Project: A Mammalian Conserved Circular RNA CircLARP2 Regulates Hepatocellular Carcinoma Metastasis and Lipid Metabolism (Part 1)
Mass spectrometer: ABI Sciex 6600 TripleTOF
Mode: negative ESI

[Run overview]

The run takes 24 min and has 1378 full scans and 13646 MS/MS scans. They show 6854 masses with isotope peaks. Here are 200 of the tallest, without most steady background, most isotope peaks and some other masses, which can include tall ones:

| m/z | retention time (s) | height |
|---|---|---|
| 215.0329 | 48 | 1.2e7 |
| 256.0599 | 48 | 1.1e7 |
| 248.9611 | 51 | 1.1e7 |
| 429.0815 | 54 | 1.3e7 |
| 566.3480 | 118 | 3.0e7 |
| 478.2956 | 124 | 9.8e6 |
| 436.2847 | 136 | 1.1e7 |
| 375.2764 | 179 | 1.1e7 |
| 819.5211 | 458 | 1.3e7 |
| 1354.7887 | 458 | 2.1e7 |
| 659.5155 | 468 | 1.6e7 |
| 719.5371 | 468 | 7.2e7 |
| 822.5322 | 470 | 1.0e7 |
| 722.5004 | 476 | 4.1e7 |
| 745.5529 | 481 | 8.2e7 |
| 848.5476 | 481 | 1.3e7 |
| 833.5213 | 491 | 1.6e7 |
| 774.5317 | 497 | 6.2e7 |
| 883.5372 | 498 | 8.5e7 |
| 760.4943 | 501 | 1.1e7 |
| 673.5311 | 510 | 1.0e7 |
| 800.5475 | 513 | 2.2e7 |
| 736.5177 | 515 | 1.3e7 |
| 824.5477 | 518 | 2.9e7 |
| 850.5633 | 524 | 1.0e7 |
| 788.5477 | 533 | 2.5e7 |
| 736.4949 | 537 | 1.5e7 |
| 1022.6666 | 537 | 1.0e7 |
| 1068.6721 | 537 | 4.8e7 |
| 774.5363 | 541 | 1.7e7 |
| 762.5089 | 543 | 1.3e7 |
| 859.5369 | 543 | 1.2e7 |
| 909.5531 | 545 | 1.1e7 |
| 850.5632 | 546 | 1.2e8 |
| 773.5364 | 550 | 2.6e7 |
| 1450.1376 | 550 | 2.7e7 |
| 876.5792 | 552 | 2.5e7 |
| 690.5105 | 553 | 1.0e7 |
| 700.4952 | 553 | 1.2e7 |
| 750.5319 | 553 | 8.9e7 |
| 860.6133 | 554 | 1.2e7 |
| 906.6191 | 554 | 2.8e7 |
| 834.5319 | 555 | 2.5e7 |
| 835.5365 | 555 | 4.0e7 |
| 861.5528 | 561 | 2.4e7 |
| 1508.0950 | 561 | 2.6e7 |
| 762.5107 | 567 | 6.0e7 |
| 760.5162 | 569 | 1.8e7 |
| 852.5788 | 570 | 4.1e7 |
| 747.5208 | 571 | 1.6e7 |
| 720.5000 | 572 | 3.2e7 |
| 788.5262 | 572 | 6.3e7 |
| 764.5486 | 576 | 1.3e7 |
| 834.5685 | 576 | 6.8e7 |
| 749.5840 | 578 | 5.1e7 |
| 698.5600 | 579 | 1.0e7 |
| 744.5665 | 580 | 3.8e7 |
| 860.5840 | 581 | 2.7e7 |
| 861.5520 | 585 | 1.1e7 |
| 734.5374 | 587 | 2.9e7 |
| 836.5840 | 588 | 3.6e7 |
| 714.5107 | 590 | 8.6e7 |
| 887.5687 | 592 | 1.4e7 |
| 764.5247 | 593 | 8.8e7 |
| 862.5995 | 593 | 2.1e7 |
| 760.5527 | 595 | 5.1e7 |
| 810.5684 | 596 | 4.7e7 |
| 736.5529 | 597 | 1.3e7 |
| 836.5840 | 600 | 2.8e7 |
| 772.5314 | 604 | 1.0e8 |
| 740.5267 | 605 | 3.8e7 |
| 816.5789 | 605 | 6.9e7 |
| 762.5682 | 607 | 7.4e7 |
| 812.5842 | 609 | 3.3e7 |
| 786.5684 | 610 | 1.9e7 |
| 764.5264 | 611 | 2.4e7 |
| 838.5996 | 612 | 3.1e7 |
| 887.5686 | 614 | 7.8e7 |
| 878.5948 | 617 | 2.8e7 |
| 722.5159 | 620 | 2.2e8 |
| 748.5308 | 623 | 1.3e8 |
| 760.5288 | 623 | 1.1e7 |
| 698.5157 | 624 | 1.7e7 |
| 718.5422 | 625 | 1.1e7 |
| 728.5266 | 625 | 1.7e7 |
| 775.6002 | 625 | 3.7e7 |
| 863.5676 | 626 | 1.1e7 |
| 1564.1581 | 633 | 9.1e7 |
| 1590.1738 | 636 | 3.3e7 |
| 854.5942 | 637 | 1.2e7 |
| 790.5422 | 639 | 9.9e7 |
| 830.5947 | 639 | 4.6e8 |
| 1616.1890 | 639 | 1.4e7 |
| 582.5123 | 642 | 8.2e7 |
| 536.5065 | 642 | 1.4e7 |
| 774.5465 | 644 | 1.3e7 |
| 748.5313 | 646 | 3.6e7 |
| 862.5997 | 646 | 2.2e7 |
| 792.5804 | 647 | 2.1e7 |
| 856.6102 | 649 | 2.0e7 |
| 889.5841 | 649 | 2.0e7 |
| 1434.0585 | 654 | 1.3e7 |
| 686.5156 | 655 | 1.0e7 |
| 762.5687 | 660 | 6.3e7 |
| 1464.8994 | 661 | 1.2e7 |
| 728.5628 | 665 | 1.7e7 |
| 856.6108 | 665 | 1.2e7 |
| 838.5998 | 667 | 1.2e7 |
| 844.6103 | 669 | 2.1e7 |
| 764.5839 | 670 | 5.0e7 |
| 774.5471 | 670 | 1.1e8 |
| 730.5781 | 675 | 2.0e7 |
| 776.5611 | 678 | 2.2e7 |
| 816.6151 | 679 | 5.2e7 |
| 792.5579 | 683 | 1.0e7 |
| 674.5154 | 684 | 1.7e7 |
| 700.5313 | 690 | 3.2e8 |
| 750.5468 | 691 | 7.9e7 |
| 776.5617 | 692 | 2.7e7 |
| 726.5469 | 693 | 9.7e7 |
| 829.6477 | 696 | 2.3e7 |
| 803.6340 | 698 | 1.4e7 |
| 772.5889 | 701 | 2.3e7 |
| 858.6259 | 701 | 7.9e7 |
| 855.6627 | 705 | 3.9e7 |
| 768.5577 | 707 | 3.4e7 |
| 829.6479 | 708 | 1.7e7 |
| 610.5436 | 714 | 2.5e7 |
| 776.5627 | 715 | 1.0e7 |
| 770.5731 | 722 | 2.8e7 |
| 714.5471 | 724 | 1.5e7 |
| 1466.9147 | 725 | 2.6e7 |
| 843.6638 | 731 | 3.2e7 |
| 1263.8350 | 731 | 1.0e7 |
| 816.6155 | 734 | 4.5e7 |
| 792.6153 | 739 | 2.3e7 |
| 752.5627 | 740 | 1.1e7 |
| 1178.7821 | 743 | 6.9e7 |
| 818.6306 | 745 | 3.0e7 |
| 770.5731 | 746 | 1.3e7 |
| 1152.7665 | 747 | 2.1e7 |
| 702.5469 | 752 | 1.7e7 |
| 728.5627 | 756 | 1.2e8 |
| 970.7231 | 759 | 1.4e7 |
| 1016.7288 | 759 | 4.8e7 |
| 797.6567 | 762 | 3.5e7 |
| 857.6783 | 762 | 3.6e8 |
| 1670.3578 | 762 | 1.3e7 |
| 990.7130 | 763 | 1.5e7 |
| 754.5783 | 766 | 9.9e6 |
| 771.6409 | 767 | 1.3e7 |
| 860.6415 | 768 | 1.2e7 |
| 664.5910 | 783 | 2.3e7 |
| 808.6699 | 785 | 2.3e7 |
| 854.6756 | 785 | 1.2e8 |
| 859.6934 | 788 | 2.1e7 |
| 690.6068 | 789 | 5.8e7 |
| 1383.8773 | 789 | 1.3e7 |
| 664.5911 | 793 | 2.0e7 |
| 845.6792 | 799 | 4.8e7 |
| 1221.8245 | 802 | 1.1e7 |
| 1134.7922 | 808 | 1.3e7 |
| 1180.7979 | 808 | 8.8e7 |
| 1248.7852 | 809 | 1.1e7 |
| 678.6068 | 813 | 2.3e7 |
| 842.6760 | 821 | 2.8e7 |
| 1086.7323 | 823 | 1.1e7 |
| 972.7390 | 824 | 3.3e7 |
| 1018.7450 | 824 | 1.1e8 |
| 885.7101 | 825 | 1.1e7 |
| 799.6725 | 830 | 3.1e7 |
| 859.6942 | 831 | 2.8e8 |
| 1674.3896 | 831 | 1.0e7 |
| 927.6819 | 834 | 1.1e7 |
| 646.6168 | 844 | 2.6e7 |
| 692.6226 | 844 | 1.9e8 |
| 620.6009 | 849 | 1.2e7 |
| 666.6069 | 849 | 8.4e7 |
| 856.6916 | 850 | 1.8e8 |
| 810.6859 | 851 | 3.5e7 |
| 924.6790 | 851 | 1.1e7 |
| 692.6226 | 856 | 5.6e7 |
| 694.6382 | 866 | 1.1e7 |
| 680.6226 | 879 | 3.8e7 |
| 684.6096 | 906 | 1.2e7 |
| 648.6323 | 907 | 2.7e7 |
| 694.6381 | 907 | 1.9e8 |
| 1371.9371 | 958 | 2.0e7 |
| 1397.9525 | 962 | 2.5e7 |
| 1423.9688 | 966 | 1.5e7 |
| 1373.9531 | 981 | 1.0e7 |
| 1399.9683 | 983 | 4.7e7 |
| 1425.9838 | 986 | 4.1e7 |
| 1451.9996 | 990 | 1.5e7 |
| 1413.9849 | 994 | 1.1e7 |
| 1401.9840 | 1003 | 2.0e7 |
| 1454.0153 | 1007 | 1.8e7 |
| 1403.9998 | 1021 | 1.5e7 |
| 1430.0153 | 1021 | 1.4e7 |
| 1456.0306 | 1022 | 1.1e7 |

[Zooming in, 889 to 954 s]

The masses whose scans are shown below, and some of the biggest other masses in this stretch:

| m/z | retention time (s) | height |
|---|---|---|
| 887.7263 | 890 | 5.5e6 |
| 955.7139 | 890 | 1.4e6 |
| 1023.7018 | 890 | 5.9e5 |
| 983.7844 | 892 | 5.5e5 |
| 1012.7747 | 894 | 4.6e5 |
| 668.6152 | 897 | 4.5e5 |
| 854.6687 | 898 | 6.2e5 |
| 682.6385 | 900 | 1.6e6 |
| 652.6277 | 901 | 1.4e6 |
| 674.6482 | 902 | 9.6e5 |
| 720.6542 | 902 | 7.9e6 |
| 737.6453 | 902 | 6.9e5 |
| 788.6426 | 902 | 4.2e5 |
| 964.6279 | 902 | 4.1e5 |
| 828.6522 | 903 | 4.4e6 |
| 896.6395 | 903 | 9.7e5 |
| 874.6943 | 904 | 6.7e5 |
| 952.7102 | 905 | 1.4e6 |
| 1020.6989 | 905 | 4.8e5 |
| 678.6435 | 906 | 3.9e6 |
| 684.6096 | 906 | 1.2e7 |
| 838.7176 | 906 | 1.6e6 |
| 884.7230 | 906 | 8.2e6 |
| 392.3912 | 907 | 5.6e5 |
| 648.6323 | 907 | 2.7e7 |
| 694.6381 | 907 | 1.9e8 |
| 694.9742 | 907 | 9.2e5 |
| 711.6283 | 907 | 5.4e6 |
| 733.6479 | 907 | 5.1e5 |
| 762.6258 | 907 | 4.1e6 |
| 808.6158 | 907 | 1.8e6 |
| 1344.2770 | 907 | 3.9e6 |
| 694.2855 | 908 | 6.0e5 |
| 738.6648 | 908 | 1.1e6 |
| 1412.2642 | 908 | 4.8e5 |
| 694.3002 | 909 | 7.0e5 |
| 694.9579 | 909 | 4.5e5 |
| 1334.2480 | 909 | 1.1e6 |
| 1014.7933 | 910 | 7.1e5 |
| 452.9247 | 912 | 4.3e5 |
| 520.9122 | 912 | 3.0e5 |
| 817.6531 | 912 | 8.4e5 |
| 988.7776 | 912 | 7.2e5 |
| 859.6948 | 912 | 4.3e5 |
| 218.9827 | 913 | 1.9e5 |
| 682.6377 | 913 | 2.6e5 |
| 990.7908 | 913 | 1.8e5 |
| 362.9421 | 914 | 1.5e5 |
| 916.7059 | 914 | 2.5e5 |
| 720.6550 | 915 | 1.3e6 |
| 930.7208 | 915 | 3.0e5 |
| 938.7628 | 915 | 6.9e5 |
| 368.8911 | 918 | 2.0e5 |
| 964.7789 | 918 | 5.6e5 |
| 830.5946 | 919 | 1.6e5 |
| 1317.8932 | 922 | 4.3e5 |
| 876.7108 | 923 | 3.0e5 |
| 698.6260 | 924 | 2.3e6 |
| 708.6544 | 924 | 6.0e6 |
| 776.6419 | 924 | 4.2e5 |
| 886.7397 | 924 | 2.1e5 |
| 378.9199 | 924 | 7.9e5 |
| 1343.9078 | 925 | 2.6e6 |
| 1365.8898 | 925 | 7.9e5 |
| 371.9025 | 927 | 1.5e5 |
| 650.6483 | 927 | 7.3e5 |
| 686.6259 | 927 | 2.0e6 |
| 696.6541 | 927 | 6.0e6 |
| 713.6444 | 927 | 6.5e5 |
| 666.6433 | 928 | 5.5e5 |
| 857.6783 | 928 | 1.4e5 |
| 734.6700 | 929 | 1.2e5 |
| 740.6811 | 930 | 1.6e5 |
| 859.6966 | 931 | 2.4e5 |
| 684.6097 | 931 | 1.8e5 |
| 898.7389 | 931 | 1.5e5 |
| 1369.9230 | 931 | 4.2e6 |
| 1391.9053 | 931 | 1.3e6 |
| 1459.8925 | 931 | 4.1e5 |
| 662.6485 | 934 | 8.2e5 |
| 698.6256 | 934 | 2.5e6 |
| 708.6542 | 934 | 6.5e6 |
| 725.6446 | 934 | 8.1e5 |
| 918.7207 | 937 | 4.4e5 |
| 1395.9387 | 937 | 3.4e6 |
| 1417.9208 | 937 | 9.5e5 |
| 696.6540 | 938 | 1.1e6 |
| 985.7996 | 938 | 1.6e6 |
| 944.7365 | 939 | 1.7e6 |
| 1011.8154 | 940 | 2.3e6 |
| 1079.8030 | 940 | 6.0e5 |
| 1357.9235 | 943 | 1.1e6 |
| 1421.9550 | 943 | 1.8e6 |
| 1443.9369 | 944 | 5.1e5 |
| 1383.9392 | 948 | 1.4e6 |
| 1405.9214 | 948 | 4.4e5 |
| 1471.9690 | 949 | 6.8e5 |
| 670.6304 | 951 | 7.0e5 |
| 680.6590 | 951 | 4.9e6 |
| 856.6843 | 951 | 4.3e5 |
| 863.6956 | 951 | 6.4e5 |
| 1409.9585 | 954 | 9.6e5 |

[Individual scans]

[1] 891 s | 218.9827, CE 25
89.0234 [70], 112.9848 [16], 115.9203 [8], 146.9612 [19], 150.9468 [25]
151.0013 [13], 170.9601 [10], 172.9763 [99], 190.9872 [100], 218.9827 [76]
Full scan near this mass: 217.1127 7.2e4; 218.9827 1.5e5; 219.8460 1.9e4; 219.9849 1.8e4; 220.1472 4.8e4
Reads as inorganic or metal-containing ion. (p = 0.80)

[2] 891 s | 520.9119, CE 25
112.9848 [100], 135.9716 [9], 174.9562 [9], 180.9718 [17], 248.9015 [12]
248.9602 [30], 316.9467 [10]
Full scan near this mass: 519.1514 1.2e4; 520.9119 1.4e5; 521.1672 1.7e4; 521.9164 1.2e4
Reads as inorganic or metal-containing ion. (p = 0.80)

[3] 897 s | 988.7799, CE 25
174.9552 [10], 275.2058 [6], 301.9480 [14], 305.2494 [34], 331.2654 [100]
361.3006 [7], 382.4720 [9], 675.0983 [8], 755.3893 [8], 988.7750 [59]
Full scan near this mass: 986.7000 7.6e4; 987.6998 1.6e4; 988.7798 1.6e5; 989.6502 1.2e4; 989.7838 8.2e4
Likely formula C59H108NO8P ([M-H]-, ion C59H107NO8P-). (p = 0.80). Class: Glycerophospholipids. This scan alone may not settle the call.
Possible structures for C59H108NO8P [M-H]- (probability):
- CCC=CCC=CCC=CCC=CCCCCCCC(=O)OC(COC=CCCCCCCCCCCCCCC)COP(=O)(O)OCCNC(=O)CCCCCCCCCCCCCCCCC: 5%
- CCC=CCC=CCC=CCC=CCCCCCCC(=O)OC(COC=CCCCCCCCCCCCCCCCC)COP(=O)(O)OCCNC(=O)CCCCCCCCCCCCCCC: 3%
- other: 92%
Annotated peaks:
- 305.2494: C20H33O2-
- 331.2654: C22H35O2-
- 988.7750: precursor

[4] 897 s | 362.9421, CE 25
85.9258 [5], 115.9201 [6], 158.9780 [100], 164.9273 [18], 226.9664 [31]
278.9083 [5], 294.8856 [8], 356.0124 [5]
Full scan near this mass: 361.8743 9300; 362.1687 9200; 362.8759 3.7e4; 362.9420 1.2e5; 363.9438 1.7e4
Reads as inorganic or metal-containing ion. (p = 0.80)

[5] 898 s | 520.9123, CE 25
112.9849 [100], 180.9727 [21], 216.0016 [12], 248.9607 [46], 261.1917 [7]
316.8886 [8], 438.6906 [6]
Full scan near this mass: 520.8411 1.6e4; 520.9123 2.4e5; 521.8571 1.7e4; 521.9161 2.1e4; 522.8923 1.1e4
Reads as inorganic or metal-containing ion. (p = 0.80)

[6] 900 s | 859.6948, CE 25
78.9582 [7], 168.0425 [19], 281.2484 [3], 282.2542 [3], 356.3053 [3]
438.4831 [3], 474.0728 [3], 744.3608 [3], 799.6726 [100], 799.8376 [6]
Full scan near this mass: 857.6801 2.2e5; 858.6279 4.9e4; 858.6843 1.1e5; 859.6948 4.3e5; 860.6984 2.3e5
[M+HCOO]- of SM 42:1;O2, C47H95N2O6P (rule-based lipid annotation).
Annotated peaks:
- 168.0425: C8H8O4-•
- 799.6726: C46H92N2O6P- (loss of C2H4O2)

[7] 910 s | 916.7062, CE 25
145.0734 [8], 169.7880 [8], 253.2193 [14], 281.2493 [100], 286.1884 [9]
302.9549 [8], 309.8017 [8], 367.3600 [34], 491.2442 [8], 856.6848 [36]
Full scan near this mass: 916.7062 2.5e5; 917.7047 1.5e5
[M+HCOO]- of PC 18:1_24:0, C50H98NO8P (rule-based lipid annotation). Double-bond positions are not determined.
Annotated peaks:
- 281.2493: C18H33O2-
- 367.3600: C24H47O2-
- 856.6848: C49H95NO8P- (loss of C2H4O2)

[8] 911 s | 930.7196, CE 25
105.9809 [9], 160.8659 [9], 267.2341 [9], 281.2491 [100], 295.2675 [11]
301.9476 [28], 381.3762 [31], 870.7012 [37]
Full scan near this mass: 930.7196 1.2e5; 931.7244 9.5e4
phosphatidylcholine; PC 18:1_25:0; C51H100NO8P; [M+HCOO]-.
Annotated peaks:
- 267.2341: C17H31O2-
- 281.2491: C18H33O2-

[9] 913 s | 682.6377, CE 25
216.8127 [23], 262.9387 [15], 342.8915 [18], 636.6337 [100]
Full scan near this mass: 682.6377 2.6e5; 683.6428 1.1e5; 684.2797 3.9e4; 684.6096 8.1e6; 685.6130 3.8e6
The ion is C42H84NO5-. (p = 0.99).
Annotated peaks:
- 636.6337: C41H82NO3- (loss of CH2O2)

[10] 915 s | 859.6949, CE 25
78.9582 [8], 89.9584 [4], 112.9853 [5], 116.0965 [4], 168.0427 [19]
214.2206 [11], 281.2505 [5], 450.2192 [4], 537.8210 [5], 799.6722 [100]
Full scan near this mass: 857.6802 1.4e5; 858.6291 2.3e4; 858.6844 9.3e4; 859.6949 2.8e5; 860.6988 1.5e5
Level 3: SM 42:1;O2 | C47H95N2O6P | [M+HCOO]-.
Annotated peaks:
- 168.0427: C4H11NO4P-
- 799.6722: C46H92N2O6P- (loss of C2H4O2)

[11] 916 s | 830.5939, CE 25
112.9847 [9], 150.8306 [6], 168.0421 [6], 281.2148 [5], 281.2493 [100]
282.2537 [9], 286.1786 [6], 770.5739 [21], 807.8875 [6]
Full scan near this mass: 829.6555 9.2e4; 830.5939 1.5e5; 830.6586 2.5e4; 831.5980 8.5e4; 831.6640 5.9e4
Lipid: PC 18:1_18:1 (C44H84NO8P, [M+HCOO]-).
Annotated peaks:
- 281.2493: C18H33O2-
- 770.5739: C43H81NO8P- (loss of C2H4O2)

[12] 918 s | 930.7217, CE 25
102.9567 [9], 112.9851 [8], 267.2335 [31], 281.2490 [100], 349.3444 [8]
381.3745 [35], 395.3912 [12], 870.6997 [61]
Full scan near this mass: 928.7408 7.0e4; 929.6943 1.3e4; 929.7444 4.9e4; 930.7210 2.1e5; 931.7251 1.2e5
The fragments point to phosphatidylcholine: PC 18:1_25:0, C51H100NO8P, [M+HCOO]-. Chain lengths come from the fragments; sn-positions and double-bond positions are open.
Annotated peaks:
- 267.2335: C17H31O2-
- 281.2490: C18H33O2-
- 381.3745: C25H49O2-
- 395.3912: C26H51O2-
- 870.6997: C50H97NO8P- (loss of C2H4O2)

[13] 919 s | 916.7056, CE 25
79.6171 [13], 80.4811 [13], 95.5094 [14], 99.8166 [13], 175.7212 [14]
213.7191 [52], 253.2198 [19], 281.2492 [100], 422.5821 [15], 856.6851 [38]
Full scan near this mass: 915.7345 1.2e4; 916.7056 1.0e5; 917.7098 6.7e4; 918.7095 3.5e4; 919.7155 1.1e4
The ion is C51H99NO10P-.

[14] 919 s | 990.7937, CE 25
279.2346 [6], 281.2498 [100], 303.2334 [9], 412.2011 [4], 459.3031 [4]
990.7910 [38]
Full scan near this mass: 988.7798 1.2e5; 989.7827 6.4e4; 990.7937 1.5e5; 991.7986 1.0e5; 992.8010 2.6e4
Likely formula C59H110NO8P ([M-H]-, ion C59H109NO8P-). (p = 0.81).
Annotated peaks:
- 279.2346: C18H31O2-
- 281.2498: C18H33O2-
- 303.2334: C20H31O2-
- 990.7910: precursor

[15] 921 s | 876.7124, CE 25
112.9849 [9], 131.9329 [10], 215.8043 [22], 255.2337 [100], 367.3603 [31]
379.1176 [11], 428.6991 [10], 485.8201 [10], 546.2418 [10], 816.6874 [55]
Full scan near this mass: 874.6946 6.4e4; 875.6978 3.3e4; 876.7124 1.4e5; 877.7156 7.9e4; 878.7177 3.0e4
Likely formula C48H98NO7P ([M+HCOO]-, ion C49H99NO9P-). (p = 0.93).
Annotated peaks:
- 255.2337: C16H31O2-
- 367.3603: C24H47O2-
- 816.6874: C47H95NO7P- (loss of C2H4O2)

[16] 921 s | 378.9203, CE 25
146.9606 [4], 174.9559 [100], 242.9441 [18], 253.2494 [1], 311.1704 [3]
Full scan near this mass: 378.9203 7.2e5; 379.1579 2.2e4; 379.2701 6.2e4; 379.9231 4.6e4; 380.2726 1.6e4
Reads as inorganic or metal-containing ion. (p = 0.80)

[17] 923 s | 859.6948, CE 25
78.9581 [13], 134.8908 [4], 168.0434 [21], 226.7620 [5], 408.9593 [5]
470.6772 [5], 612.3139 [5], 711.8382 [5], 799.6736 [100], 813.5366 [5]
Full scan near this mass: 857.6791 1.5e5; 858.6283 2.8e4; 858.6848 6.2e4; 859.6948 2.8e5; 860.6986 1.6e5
Lipid: SM 42:1;O2 (C47H95N2O6P, [M+HCOO]-). Sum composition; the individual chains are not resolved.
Annotated peaks:
- 168.0434: C4H11NO4P-
- 799.6736: C46H92N2O6P- (loss of C2H4O2)

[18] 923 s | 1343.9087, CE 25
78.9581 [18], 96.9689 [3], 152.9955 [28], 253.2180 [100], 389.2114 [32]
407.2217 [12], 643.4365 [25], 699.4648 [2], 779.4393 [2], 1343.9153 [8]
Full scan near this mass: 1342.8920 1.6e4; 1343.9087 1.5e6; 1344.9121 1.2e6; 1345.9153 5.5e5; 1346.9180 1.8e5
Likely formula C73H134O17P2 ([M-H]-, ion C73H133O17P2-). (p = 0.82). Class: Glycerophospholipids.
Annotated peaks:
- 152.9955: C3H6O5P-
- 253.2180: C16H29O2-
- 389.2114: C19H34O6P-
- 407.2217: C19H36O7P-
- 1343.9153: precursor

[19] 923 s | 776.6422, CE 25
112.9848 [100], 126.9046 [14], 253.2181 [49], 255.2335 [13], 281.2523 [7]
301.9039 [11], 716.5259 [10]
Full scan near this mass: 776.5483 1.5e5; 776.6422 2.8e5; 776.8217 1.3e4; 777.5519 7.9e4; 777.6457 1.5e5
Tentative composition C45H85F3NO5-. This ion alone may not settle the call.

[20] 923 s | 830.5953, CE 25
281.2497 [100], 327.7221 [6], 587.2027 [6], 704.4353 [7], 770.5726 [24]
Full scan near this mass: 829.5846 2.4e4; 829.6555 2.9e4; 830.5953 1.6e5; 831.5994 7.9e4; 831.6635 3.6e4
Lipid: PC 18:1_18:1 (C44H84NO8P, [M+HCOO]-). Double-bond positions are not determined.
Annotated peaks:
- 281.2497: C18H33O2-
- 770.5726: C43H81NO8P- (loss of C2H4O2)

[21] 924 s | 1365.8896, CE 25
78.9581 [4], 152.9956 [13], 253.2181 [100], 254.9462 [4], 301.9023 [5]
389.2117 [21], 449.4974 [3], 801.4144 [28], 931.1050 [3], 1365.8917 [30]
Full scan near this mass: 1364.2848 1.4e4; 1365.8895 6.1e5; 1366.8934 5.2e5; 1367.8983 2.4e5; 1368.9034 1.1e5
Comes out with scan 18, and the two masses fit one molecule, C73H134O17P2, as [M-H]- there and [M+Na-2H]- here. Tentatively the lipid CL 64:4 (C73H134O17P2, [M+Na-2H]-). This ion alone may not settle the call. (p = 0.56).
Annotated peaks:
- 253.2181: C16H29O2-
- 1365.8917: precursor

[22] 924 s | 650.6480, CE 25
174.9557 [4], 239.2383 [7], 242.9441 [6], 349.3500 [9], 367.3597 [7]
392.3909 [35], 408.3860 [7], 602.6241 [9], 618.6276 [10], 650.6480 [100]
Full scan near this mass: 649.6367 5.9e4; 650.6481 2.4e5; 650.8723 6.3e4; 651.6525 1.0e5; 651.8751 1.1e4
Likely the lipid Cer 42:0;O2 (C42H85NO3, [M-H]-). This ion alone may not settle the call. (p = 0.81).
Annotated peaks:
- 239.2383: C16H31O-
- 367.3597: C24H47O2-
- 392.3909: C26H50NO-
- 408.3860: C26H50NO2-
- 650.6480: precursor

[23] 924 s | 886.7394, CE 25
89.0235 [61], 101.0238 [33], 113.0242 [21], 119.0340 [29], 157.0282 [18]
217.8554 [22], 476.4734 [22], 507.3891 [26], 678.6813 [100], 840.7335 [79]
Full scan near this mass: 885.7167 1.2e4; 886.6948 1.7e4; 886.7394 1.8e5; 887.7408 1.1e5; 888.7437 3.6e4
Tentative composition C51H100NO10-.

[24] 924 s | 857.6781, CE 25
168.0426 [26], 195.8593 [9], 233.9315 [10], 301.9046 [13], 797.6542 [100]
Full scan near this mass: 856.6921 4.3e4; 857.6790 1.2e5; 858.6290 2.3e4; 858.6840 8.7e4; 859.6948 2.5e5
sphingomyelin; SM 42:2;O2; C47H93N2O6P; [M+HCOO]-.
Annotated peaks:
- 168.0426: C8H8O4-•

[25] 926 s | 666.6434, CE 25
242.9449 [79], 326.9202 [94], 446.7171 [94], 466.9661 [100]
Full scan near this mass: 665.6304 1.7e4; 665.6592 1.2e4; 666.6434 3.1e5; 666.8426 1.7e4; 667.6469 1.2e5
Tentative composition C42H84NO4-. This scan alone may not settle the call. Much of the strong signal is not assigned to this ion.

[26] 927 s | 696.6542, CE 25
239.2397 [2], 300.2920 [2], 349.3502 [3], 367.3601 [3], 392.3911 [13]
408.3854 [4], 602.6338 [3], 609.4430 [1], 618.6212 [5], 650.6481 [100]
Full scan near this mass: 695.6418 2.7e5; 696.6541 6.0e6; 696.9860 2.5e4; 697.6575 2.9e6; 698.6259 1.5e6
Elutes with scan 22, and together they fit one molecule, C42H85NO3, as [M-H]- there and [M+HCOO]- here. Tentative: Cer 42:0;O2 (C42H85NO3, [M+HCOO]-). Sum composition; the individual chains are not resolved. Class: ceramide.
Annotated peaks:
- 239.2397: C16H31O-
- 367.3601: C24H47O2-
- 392.3911: C26H50NO-
- 650.6481: C42H84NO3- (loss of CH2O2)

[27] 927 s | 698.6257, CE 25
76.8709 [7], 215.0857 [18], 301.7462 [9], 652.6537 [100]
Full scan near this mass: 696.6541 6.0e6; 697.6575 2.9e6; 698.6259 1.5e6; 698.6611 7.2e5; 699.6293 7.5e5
Reads as inorganic or metal-containing ion. (p = 0.65)

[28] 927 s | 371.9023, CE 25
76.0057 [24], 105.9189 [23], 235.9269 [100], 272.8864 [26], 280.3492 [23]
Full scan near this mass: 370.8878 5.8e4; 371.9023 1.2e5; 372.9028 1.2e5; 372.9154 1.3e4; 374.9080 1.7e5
Reads as inorganic or metal-containing ion. (p = 0.65)

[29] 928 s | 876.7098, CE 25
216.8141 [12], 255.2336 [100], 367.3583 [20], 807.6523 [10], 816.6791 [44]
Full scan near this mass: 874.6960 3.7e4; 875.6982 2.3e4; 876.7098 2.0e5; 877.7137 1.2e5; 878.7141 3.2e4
Likely formula C48H98NO7P ([M+HCOO]-, ion C49H99NO9P-). (p = 0.97). Class: Glycerophospholipids.
Annotated peaks:
- 255.2336: C16H31O2-
- 367.3583: C24H47O2-
- 807.6523: C45H92O9P- (loss of C4H7N)

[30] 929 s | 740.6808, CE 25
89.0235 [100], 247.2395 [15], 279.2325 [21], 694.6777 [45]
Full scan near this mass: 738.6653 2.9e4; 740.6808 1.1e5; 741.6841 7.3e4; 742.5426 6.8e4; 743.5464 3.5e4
Tentative composition C45H90NO6-. This scan alone may not settle the call.

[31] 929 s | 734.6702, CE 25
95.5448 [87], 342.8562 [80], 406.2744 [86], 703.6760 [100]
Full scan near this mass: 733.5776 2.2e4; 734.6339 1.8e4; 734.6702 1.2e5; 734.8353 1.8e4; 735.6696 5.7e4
Tentative composition C46H88NO5-. This scan alone may not settle the call. Much of the strong signal is not assigned to this ion.

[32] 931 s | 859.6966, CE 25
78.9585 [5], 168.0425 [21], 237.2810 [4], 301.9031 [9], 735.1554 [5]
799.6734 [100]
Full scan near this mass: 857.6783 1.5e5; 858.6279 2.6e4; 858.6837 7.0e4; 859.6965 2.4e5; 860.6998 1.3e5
Lipid: SM 42:1;O2 (C47H95N2O6P, [M+HCOO]-).
Annotated peaks:
- 78.9585: O3P-
- 168.0425: C8H8O4-•
- 799.6734: C46H92N2O6P- (loss of C2H4O2)

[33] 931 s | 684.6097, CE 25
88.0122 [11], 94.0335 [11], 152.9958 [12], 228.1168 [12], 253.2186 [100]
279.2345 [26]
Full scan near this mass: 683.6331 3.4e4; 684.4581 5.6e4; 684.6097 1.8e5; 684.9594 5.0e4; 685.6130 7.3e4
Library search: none. Ranked ion formulas (unconfirmed): C41H83NO4P- 0.14.

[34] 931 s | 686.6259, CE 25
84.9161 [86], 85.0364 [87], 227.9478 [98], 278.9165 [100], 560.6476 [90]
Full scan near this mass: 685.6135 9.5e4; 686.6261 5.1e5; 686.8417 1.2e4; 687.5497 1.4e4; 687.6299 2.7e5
Appears at about the same time as scan 22, and together they fit one molecule, C42H85NO3, as [M-H]- there and [M+Cl]- here. From this scan alone: Reads as inorganic or metal-containing ion. (p = 0.65)

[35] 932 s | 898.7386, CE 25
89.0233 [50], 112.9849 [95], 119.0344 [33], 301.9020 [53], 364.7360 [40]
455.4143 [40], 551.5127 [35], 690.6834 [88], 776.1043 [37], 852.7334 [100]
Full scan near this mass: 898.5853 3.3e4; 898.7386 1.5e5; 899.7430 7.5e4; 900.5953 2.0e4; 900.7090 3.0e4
Tentative composition C52H100NO10-.

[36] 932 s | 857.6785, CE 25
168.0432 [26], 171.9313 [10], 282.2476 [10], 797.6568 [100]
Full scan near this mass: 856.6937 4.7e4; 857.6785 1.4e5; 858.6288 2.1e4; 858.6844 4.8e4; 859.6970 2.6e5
The ion is C48H94N2O8P-. (p = 0.96).
Annotated peaks:
- 168.0432: C4H11NO4P-
- 797.6568: C46H90N2O6P- (loss of C2H4O2)

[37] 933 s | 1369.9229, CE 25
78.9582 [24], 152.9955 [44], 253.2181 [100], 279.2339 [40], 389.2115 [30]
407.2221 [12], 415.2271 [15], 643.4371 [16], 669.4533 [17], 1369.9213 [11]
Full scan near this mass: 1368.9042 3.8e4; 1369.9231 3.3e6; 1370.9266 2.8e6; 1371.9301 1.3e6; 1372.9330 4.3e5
Likely formula C75H136O17P2 ([M-H]-, ion C75H135O17P2-). (p = 0.73). Class: Glycerophospholipids.
Annotated peaks:
- 152.9955: C3H6O5P-
- 253.2181: C16H29O2-
- 279.2339: C18H31O2-
- 389.2115: C19H34O6P-
- 407.2221: C19H36O7P-
- 415.2271: C21H36O6P-
- 1369.9213: precursor

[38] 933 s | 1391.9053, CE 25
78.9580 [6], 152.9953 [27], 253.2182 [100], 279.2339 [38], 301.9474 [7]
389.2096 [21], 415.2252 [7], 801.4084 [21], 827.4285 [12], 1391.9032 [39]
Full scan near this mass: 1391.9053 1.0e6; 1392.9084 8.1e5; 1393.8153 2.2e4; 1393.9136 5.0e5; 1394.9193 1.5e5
Comes out with scan 37, and the two masses fit one molecule, C75H136O17P2, as [M-H]- there and [M+Na-2H]- here. Going by this scan only: Tentative composition C77H133O17P2-. This scan alone may not settle the call. (p = 0.69).
Annotated peaks:
- 253.2182: C16H29O2-
- 279.2339: C18H31O2-
- 1391.9032: precursor

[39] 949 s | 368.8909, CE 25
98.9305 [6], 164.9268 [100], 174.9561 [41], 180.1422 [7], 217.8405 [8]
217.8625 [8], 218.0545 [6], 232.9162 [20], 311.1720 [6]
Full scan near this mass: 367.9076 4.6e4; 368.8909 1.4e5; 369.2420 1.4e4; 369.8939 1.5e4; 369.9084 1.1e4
Reads as inorganic or metal-containing ion. (p = 0.80)

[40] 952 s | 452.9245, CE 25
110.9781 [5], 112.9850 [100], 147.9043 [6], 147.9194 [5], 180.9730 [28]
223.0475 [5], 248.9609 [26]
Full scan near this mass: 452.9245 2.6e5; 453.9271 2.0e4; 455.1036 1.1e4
Reads as inorganic or metal-containing ion. (p = 0.80)

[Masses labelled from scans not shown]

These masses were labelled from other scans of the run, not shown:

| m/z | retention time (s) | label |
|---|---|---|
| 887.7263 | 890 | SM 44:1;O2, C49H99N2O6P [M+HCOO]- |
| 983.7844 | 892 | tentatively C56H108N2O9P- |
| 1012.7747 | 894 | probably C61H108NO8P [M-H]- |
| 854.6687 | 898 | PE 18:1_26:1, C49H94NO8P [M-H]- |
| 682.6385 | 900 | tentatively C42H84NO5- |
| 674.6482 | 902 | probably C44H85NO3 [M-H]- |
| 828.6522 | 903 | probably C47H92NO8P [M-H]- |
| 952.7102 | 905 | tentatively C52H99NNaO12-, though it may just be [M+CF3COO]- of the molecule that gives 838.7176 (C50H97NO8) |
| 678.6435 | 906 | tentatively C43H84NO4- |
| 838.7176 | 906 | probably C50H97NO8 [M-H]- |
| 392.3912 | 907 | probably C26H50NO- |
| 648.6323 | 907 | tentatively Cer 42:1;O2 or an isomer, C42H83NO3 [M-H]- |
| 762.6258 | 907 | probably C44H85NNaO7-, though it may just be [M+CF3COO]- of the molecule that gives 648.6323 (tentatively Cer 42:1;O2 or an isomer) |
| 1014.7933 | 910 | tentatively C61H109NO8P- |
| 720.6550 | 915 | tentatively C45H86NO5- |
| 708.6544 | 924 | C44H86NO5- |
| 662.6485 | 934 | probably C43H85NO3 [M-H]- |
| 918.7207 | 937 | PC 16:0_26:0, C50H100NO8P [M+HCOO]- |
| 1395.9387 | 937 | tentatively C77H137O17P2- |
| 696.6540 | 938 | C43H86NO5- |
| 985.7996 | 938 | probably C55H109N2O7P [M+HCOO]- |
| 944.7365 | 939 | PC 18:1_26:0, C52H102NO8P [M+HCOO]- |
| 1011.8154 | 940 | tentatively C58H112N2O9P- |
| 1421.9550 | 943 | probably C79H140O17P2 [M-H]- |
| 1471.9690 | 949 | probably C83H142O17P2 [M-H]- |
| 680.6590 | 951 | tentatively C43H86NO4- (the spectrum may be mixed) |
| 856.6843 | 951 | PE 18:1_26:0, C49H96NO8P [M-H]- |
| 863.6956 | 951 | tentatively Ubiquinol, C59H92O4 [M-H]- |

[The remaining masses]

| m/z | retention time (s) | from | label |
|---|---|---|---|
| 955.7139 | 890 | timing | probably [M+HCOO+HCOONa]- of the molecule that gives 887.7263 (SM 44:1;O2) |
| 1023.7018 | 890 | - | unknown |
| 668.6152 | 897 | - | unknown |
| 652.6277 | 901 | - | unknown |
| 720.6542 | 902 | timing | probably [M+HCOO]- of the molecule that gives 674.6482 (C44H85NO3) |
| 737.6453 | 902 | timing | probably [M+NO3]- of the molecule that gives 674.6482 (C44H85NO3) |
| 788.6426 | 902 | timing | probably [M+CF3COO]- of the molecule that gives 674.6482 (C44H85NO3) |
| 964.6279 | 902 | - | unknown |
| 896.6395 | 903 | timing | probably [M-H+HCOONa]- of the molecule that gives 828.6522 (C47H92NO8P) |
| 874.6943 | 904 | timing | probably [M+Cl]- of the molecule that gives 838.7176 (C50H97NO8) |
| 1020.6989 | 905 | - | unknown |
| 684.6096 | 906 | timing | probably [M+Cl]- of the molecule that gives 648.6323 (tentatively Cer 42:1;O2 or an isomer) |
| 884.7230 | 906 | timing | probably [M+HCOO]- of the molecule that gives 838.7176 (C50H97NO8) |
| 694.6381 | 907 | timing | probably [M+HCOO]- of the molecule that gives 648.6323 (tentatively Cer 42:1;O2 or an isomer) |
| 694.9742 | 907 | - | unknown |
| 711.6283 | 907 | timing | probably [M+NO3]- of the molecule that gives 648.6323 (tentatively Cer 42:1;O2 or an isomer) |
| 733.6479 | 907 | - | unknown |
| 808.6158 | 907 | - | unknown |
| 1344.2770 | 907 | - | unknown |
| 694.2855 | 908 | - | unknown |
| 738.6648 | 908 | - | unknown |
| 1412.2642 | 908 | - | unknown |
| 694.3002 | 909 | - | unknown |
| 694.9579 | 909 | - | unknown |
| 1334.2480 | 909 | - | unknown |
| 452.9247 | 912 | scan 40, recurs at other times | probably an inorganic or metal-containing ion (perhaps background, or a peak's tail) |
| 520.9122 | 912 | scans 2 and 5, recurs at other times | probably an inorganic or metal-containing ion (perhaps background, or a peak's tail) |
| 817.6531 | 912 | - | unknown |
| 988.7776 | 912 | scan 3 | probably C59H108NO8P [M-H]- |
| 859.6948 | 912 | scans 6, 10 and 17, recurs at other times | SM 42:1;O2, C47H95N2O6P [M+HCOO]- (perhaps background, or a peak's tail) |
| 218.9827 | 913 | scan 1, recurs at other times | probably an inorganic or metal-containing ion (perhaps background, or a peak's tail) |
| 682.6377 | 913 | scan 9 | C42H84NO5- |
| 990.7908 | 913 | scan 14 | probably C59H110NO8P [M-H]- |
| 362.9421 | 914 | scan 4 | probably an inorganic or metal-containing ion |
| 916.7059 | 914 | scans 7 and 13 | PC 18:1_24:0, C50H98NO8P [M+HCOO]- |
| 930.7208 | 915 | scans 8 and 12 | PC 18:1_25:0, C51H100NO8P [M+HCOO]- |
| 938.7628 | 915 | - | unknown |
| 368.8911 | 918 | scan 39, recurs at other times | probably an inorganic or metal-containing ion (perhaps background, or a peak's tail) |
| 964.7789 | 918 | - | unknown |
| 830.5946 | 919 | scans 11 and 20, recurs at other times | PC 18:1_18:1, C44H84NO8P [M+HCOO]- (perhaps background, or a peak's tail) |
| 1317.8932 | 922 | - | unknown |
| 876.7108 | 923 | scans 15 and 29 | probably C48H98NO7P [M+HCOO]- |
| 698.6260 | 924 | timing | probably [M+Cl]- of the molecule that gives 708.6544 (C43H85NO3) |
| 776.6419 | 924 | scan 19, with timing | tentatively C45H85F3NO5-, though it may just be [M+HCOO+HCOONa]- of the molecule that gives 708.6544 (C43H85NO3) |
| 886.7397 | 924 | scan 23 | tentatively C51H100NO10- |
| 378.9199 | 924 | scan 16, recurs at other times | probably an inorganic or metal-containing ion (perhaps background, or a peak's tail) |
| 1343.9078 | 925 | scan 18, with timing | probably [M-H]- of the molecule that gives 1365.8898 (tentatively CL 64:4) |
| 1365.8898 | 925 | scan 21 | tentatively CL 64:4, C73H134O17P2 [M+Na-2H]- |
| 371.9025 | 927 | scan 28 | probably an inorganic or metal-containing ion |
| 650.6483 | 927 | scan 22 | likely Cer 42:0;O2, C42H85NO3 [M-H]- |
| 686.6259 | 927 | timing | probably [M+Cl]- of the molecule that gives 650.6483 (likely Cer 42:0;O2) |
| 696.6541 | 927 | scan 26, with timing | probably [M+HCOO]- of the molecule that gives 650.6483 (likely Cer 42:0;O2) |
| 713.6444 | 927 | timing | probably [M+NO3]- of the molecule that gives 650.6483 (likely Cer 42:0;O2) |
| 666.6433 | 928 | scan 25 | tentatively C42H84NO4- (the spectrum may be mixed) |
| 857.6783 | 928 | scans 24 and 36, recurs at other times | SM 42:2;O2, C47H93N2O6P [M+HCOO]- (perhaps background, or a peak's tail) |
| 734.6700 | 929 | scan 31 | tentatively C46H88NO5- (the spectrum may be mixed) |
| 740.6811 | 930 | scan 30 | tentatively C45H90NO6- |
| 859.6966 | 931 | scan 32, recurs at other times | SM 42:1;O2, C47H95N2O6P [M+HCOO]- (perhaps background, or a peak's tail) |
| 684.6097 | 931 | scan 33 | unknown |
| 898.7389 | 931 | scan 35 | tentatively C52H100NO10- |
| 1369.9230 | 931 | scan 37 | probably C75H136O17P2 [M-H]- |
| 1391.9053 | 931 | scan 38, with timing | tentatively C77H133O17P2-, though it may just be [M+Na-2H]- of the molecule that gives 1369.9230 (C75H136O17P2) |
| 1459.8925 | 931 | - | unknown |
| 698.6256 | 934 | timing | probably [M+Cl]- of the molecule that gives 662.6485 (C43H85NO3) |
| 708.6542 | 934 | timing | probably [M+HCOO]- of the molecule that gives 662.6485 (C43H85NO3) |
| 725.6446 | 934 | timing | probably [M+NO3]- of the molecule that gives 662.6485 (C43H85NO3) |
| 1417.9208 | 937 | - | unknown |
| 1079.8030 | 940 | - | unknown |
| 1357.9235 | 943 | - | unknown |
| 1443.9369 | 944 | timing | probably [M+Na-2H]- of the molecule that gives 1421.9550 (C79H140O17P2) |
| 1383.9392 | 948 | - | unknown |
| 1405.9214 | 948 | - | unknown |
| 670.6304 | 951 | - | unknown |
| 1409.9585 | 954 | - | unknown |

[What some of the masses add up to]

- At 890 s, 2 masses probably come from one molecule, SM 44:1;O2 (C49H99N2O6P): 887.7263 [M+HCOO]- and 955.7139 [M+HCOO+HCOONa]-.
- At 902 s, 4 masses probably come from one molecule, C44H85NO3: 674.6482 [M-H]-, 720.6542 [M+HCOO]-, 737.6453 [M+NO3]- and 788.6426 [M+CF3COO]-.
- At 903 s, 2 masses probably come from one molecule, C47H92NO8P: 828.6522 [M-H]- and 896.6395 [M-H+HCOONa]-.
- At 906 s, 3 masses probably come from one molecule, C50H97NO8: 838.7176 [M-H]-, 884.7230 [M+HCOO]- and 874.6943 [M+Cl]-.
- At 907 s, 4 masses probably come from one molecule, tentatively Cer 42:1;O2 or an isomer (C42H83NO3): 648.6323 [M-H]-, 694.6381 [M+HCOO]-, 684.6096 [M+Cl]- and 711.6283 [M+NO3]-.
- At 924 s, 2 masses probably come from one molecule, C43H85NO3: 708.6544 [M+HCOO]- and 698.6260 [M+Cl]-.
- At 925 s, 2 masses probably come from one molecule, tentatively CL 64:4 (C73H134O17P2): 1365.8898 [M+Na-2H]- and 1343.9078 [M-H]-.
- At 927 s, 4 masses probably come from one molecule, likely Cer 42:0;O2 (C42H85NO3): 650.6483 [M-H]-, 696.6541 [M+HCOO]-, 686.6259 [M+Cl]- and 713.6444 [M+NO3]-.
- At 934 s, 4 masses probably come from one molecule, C43H85NO3: 662.6485 [M-H]-, 708.6542 [M+HCOO]-, 698.6256 [M+Cl]- and 725.6446 [M+NO3]-.
- At 943 s, 2 masses probably come from one molecule, C79H140O17P2: 1421.9550 [M-H]- and 1443.9369 [M+Na-2H]-.